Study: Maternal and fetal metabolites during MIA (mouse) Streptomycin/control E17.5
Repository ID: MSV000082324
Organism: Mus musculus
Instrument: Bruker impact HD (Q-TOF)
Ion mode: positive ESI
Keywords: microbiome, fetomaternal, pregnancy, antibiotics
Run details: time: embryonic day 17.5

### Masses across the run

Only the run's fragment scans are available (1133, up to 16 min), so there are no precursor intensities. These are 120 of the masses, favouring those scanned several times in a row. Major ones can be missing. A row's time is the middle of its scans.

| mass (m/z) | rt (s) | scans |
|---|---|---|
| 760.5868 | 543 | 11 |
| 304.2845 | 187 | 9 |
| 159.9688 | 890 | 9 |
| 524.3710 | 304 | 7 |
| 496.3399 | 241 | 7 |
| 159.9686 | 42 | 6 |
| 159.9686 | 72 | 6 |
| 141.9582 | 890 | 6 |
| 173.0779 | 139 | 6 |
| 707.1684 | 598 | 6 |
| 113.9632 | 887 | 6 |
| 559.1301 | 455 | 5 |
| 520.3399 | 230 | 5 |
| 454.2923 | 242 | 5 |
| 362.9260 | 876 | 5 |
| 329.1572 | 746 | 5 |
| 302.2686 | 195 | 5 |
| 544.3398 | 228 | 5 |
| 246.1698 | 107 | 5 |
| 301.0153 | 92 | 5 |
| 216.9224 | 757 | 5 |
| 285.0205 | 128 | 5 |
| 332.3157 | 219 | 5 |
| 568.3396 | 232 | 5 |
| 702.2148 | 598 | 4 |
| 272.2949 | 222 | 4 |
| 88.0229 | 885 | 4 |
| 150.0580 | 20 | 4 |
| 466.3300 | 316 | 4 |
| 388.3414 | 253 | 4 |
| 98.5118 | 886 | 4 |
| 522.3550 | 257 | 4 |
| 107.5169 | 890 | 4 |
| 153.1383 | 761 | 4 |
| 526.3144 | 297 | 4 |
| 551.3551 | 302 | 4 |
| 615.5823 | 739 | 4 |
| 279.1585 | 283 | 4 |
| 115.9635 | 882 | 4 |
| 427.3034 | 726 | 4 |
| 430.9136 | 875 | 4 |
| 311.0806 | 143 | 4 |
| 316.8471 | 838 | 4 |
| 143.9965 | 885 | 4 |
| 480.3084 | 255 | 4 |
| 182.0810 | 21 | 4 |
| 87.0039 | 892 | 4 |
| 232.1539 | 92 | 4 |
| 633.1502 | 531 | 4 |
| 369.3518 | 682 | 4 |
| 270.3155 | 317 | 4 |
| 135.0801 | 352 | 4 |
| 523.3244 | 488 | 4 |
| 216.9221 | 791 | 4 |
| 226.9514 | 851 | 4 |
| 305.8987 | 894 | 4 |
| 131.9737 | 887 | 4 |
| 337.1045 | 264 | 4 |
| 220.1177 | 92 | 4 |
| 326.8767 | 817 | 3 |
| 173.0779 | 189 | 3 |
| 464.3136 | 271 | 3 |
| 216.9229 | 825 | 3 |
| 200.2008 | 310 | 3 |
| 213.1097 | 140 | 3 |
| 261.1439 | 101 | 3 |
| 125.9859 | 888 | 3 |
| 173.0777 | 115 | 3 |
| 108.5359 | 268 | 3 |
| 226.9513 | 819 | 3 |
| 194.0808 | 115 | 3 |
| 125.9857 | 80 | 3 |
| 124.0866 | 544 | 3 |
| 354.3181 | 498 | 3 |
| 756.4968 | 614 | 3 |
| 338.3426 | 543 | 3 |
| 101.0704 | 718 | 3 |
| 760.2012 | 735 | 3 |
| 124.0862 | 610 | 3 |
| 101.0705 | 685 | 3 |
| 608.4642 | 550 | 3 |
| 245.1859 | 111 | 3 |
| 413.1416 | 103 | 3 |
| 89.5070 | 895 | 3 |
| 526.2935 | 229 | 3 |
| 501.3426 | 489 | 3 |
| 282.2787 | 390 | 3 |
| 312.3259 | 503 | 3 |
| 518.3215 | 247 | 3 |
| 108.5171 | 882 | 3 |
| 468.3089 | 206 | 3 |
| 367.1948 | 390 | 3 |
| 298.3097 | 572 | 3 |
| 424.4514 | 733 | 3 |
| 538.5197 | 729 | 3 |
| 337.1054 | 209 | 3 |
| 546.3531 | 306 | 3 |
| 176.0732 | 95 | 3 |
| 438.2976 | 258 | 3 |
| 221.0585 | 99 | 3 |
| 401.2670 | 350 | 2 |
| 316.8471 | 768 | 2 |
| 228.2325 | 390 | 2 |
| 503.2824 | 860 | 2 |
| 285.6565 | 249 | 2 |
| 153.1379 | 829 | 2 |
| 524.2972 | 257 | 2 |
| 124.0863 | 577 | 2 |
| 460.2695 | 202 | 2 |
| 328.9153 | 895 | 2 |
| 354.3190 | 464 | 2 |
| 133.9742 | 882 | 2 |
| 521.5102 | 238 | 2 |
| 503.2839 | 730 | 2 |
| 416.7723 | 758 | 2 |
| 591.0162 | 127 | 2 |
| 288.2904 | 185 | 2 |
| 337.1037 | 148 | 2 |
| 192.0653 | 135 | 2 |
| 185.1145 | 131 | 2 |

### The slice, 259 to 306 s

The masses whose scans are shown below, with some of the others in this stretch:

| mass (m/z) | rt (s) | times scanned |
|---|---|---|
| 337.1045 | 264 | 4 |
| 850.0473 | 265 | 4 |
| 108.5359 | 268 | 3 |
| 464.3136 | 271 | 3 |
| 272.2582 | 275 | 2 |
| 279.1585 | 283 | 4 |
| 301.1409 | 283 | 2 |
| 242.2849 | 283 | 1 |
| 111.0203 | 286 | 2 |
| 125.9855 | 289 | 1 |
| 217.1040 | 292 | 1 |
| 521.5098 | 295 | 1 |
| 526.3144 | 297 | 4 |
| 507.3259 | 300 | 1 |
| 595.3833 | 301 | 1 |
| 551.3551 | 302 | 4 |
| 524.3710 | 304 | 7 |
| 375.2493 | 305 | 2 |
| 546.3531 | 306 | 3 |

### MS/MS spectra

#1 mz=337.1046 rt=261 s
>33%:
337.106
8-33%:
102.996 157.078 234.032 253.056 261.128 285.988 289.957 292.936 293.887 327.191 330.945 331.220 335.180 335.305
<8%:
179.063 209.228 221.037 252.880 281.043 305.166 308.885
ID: Ion formula probably C18H18NaO5+. This scan alone may not settle the call.

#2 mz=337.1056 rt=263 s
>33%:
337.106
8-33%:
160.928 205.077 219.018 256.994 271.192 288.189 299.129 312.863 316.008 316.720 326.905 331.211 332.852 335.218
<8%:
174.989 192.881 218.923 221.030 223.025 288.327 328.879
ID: Ion formula probably C18H18NaO5+. This scan alone may not settle the call. Some main peaks are unassigned, so the spectrum may be mixed.

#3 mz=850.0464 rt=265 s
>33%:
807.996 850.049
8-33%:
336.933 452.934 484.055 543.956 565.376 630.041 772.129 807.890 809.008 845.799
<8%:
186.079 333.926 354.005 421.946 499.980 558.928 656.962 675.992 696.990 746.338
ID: Neutral losses: C3H6 to 807.996. No formula scored well. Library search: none.

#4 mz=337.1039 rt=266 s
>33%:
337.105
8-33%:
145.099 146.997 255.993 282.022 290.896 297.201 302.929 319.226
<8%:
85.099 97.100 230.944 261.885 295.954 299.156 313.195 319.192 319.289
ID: Ion formula probably C18H18NaO5+. This scan alone may not settle the call.

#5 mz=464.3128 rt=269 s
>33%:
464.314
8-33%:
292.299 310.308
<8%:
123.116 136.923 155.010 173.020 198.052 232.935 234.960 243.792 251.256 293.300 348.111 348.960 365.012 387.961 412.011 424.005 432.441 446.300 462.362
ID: The ion is C23H47NO6P+. This scan alone may not settle the call.

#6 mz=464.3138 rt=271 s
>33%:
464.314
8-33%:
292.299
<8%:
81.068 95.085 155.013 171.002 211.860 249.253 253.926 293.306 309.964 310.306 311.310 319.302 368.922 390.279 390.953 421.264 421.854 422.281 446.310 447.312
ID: Tentatively the lipid LPE O-18:2 (C23H46NO6P, [M+H]+). (p = 0.58).
Peaks: 464.314: C23H47NO6P+ (precursor); 292.299: C20H38N+ loss of C3H9O6P; 95.085: C7H11+; 81.068: C6H9+

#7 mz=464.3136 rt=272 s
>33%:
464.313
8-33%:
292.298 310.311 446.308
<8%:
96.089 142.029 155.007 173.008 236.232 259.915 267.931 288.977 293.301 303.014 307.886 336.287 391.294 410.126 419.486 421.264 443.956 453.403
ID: Tentatively the lipid LPE O-18:2 (C23H46NO6P, [M+H]+). (p = 0.58).
Peaks: 464.313: C23H47NO6P+ (precursor); 391.294: C21H44O4P+ loss of C2H3NO2; 336.287: C21H38NO2+; 310.311: C20H40NO+ loss of C3H7O5P; 292.298: C20H38N+ loss of C3H9O6P

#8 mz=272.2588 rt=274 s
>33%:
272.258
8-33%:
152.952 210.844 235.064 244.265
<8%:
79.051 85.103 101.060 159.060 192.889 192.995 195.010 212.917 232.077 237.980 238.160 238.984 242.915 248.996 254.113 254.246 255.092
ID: The ion is C16H34NO2+.

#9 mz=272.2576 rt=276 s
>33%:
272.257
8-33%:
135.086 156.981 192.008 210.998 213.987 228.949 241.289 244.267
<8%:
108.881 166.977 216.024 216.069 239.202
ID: Ion formula probably C16H34NO2+. This scan alone may not settle the call.

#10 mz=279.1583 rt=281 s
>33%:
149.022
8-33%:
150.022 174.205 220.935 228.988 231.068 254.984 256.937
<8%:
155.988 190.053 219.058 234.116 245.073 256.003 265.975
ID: C16H23O4+; most likely C16H22O4 as [M+H]+. No structure assigned. (p = 0.83). Likely class: Benzene and substituted derivatives. This scan alone may not settle the call.
Peaks: 149.022: C8H5O3+ loss of C8H18O

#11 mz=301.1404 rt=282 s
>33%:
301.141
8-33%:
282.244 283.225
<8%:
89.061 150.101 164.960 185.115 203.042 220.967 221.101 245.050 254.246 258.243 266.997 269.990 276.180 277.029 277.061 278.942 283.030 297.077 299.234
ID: Comes out with scan 10, and together they fit one molecule, C16H22O4, as [M+H]+ there and [M+Na]+ here. That would make the ion C16H22NaO4+.

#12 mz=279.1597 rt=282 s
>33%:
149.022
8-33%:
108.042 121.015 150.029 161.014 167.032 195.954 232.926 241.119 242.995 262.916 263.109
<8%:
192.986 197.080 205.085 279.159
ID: C16H23O4+; most likely C16H22O4 as [M+H]+. No structure assigned. (p = 0.87).
Candidates for C16H22O4 [M+H]+, with the chance of each: Dibutyl phthalate, CCCCOC(=O)c1ccccc1C(=O)OCCCC 11%; Octyl hydrogen phthalate, CCCCCCCCOC(=O)c1ccccc1C(=O)O 3%; none of these 86%
Peaks: 279.159: C16H23O4+ (precursor); 205.085: C12H13O3+ loss of C4H10O; 197.080: C10H13O4+ loss of C6H10; 167.032: C8H7O4+ loss of C8H16; 149.022: C8H5O3+ loss of C8H18O

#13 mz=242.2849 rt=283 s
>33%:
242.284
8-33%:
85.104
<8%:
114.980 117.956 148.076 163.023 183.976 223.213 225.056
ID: Ion formula probably C16H36N+.

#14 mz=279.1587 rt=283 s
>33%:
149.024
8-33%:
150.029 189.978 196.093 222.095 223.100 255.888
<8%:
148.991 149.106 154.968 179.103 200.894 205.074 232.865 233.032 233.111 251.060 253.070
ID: C16H23O4+; most likely C16H22O4 as [M+H]+. No structure assigned. (p = 0.82). Likely class: Benzene and substituted derivatives.
Peaks: 149.024: C8H5O3+ loss of C8H18O

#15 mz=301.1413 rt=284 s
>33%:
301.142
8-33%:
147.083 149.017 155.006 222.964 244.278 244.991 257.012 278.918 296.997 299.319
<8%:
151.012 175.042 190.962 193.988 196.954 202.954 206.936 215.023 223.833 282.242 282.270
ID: Comes out with scan 10, and together they fit one molecule, C16H22O4, as [M+H]+ there and [M+Na]+ here. The ion is then C16H22NaO4+.

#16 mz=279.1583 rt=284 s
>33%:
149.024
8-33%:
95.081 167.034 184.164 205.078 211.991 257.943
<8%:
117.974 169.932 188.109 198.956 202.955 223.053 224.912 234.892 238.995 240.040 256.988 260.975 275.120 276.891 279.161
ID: C16H23O4+; most likely C16H22O4 as [M+H]+. No structure assigned. (p = 0.87). Likely class: Benzene and substituted derivatives.
Peaks: 279.161: C16H23O4+ (precursor); 167.034: C8H7O4+ loss of C8H16; 149.024: C8H5O3+ loss of C8H18O

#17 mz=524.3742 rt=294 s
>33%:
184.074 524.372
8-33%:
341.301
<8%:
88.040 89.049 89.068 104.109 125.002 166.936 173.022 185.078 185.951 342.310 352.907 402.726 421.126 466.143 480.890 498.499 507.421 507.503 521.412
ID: The ion is C26H55NO7P+. (p = 0.98). Likely class: Glycerophospholipids. This scan alone may not settle the call.
Peaks: 524.372: C26H55NO7P+ (precursor); 341.301: C21H41O3+ loss of C5H14NO4P

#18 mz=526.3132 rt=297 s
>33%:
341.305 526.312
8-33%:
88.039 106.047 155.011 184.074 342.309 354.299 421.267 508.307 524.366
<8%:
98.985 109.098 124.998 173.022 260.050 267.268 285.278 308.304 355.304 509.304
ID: Tentatively the lipid LPS 18:0 (C24H48NO9P, [M+H]+). (p = 0.55).
Peaks: 526.312: C24H49NO9P+ (precursor); 421.267: C21H42O6P+ loss of C3H7NO3; 354.299: C21H40NO3+ loss of C3H9O6P; 341.305: C21H41O3+ loss of C3H8NO6P; 267.268: C18H35O+; 155.011: C3H8O5P+; 88.039: C3H6NO2+

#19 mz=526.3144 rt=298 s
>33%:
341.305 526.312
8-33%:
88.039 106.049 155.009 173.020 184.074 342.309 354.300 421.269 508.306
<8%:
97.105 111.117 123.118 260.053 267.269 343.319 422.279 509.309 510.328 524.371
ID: Tentatively the lipid LPS 18:0 (C24H48NO9P, [M+H]+). (p = 0.55).
Peaks: 526.312: C24H49NO9P+ (precursor); 421.269: C21H42O6P+ loss of C3H7NO3; 354.300: C21H40NO3+ loss of C3H9O6P; 341.305: C21H41O3+ loss of C3H8NO6P; 173.020: C3H10O6P+; 155.009: C3H8O5P+; 106.049: C3H8NO3+; 88.039: C3H6NO2+

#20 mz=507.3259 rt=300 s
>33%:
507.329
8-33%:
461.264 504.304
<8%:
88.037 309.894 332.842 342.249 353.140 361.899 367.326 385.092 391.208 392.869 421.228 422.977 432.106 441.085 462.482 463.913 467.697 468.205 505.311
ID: Ion formula probably C27H48NaO7+. This ion alone may not settle the call.

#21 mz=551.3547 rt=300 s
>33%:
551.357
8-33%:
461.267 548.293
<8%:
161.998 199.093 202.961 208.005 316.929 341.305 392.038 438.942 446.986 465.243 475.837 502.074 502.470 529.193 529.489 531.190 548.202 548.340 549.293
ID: Ion formula probably C29H52NaO8+. This ion alone may not settle the call.

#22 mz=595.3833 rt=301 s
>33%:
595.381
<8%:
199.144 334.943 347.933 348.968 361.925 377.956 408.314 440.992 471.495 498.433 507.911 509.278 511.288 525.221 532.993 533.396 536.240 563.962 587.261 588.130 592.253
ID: Ion formula probably C31H56NaO9+. This ion alone may not settle the call.

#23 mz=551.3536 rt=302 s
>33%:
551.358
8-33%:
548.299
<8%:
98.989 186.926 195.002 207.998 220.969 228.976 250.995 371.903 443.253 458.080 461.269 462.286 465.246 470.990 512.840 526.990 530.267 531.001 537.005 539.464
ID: Ion formula probably C29H52NaO8+. This ion alone may not settle the call.

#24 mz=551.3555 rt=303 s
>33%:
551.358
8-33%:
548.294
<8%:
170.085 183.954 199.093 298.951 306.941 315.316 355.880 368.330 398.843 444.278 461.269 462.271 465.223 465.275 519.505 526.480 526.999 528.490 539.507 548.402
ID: The ion is C29H52NaO8+. This ion alone may not settle the call.

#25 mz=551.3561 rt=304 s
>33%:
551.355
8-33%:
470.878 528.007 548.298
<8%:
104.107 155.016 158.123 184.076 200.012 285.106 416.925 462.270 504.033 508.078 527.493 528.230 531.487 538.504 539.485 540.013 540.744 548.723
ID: Ion formula probably C29H52NaO8+. This ion alone may not settle the call.

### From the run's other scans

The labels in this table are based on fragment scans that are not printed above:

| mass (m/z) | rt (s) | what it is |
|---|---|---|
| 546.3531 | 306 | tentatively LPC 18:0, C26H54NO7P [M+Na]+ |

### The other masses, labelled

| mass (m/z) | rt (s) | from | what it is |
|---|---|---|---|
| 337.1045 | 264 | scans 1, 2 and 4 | tentatively C18H18NaO5+ |
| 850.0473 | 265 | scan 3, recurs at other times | unlabelled (perhaps background, or a peak's tail) |
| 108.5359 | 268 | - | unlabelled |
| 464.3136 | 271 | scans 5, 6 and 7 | tentatively LPE O-18:2, C23H46NO6P [M+H]+ |
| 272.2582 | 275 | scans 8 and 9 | probably C16H34NO2+ |
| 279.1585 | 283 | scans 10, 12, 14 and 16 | probably C16H22O4 [M+H]+ |
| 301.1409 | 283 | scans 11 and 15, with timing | probably [M+Na]+ of the molecule that gives 279.1585 (C16H22O4) |
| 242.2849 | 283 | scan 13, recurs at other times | tentatively C16H36N+ (perhaps background, or a peak's tail) |
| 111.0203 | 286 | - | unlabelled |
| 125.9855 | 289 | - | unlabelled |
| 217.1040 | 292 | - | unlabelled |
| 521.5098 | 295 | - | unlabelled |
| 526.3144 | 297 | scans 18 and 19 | tentatively LPS 18:0, C24H48NO9P [M+H]+ |
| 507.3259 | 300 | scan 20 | tentatively C27H48NaO7+ |
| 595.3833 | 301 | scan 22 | tentatively C31H56NaO9+ |
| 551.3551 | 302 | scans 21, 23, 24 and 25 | tentatively C29H52NaO8+ |
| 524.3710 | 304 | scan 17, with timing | probably [M+H]+ of the molecule that gives 546.3531 (tentatively LPC 18:0) |
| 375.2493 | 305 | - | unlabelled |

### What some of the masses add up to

- At 283 s, 2 masses probably come from one molecule, C16H22O4: 279.1585 [M+H]+ and 301.1409 [M+Na]+.
- At 306 s, 2 masses probably come from one molecule, tentatively LPC 18:0 (C26H54NO7P): 546.3531 [M+Na]+ and 524.3710 [M+H]+.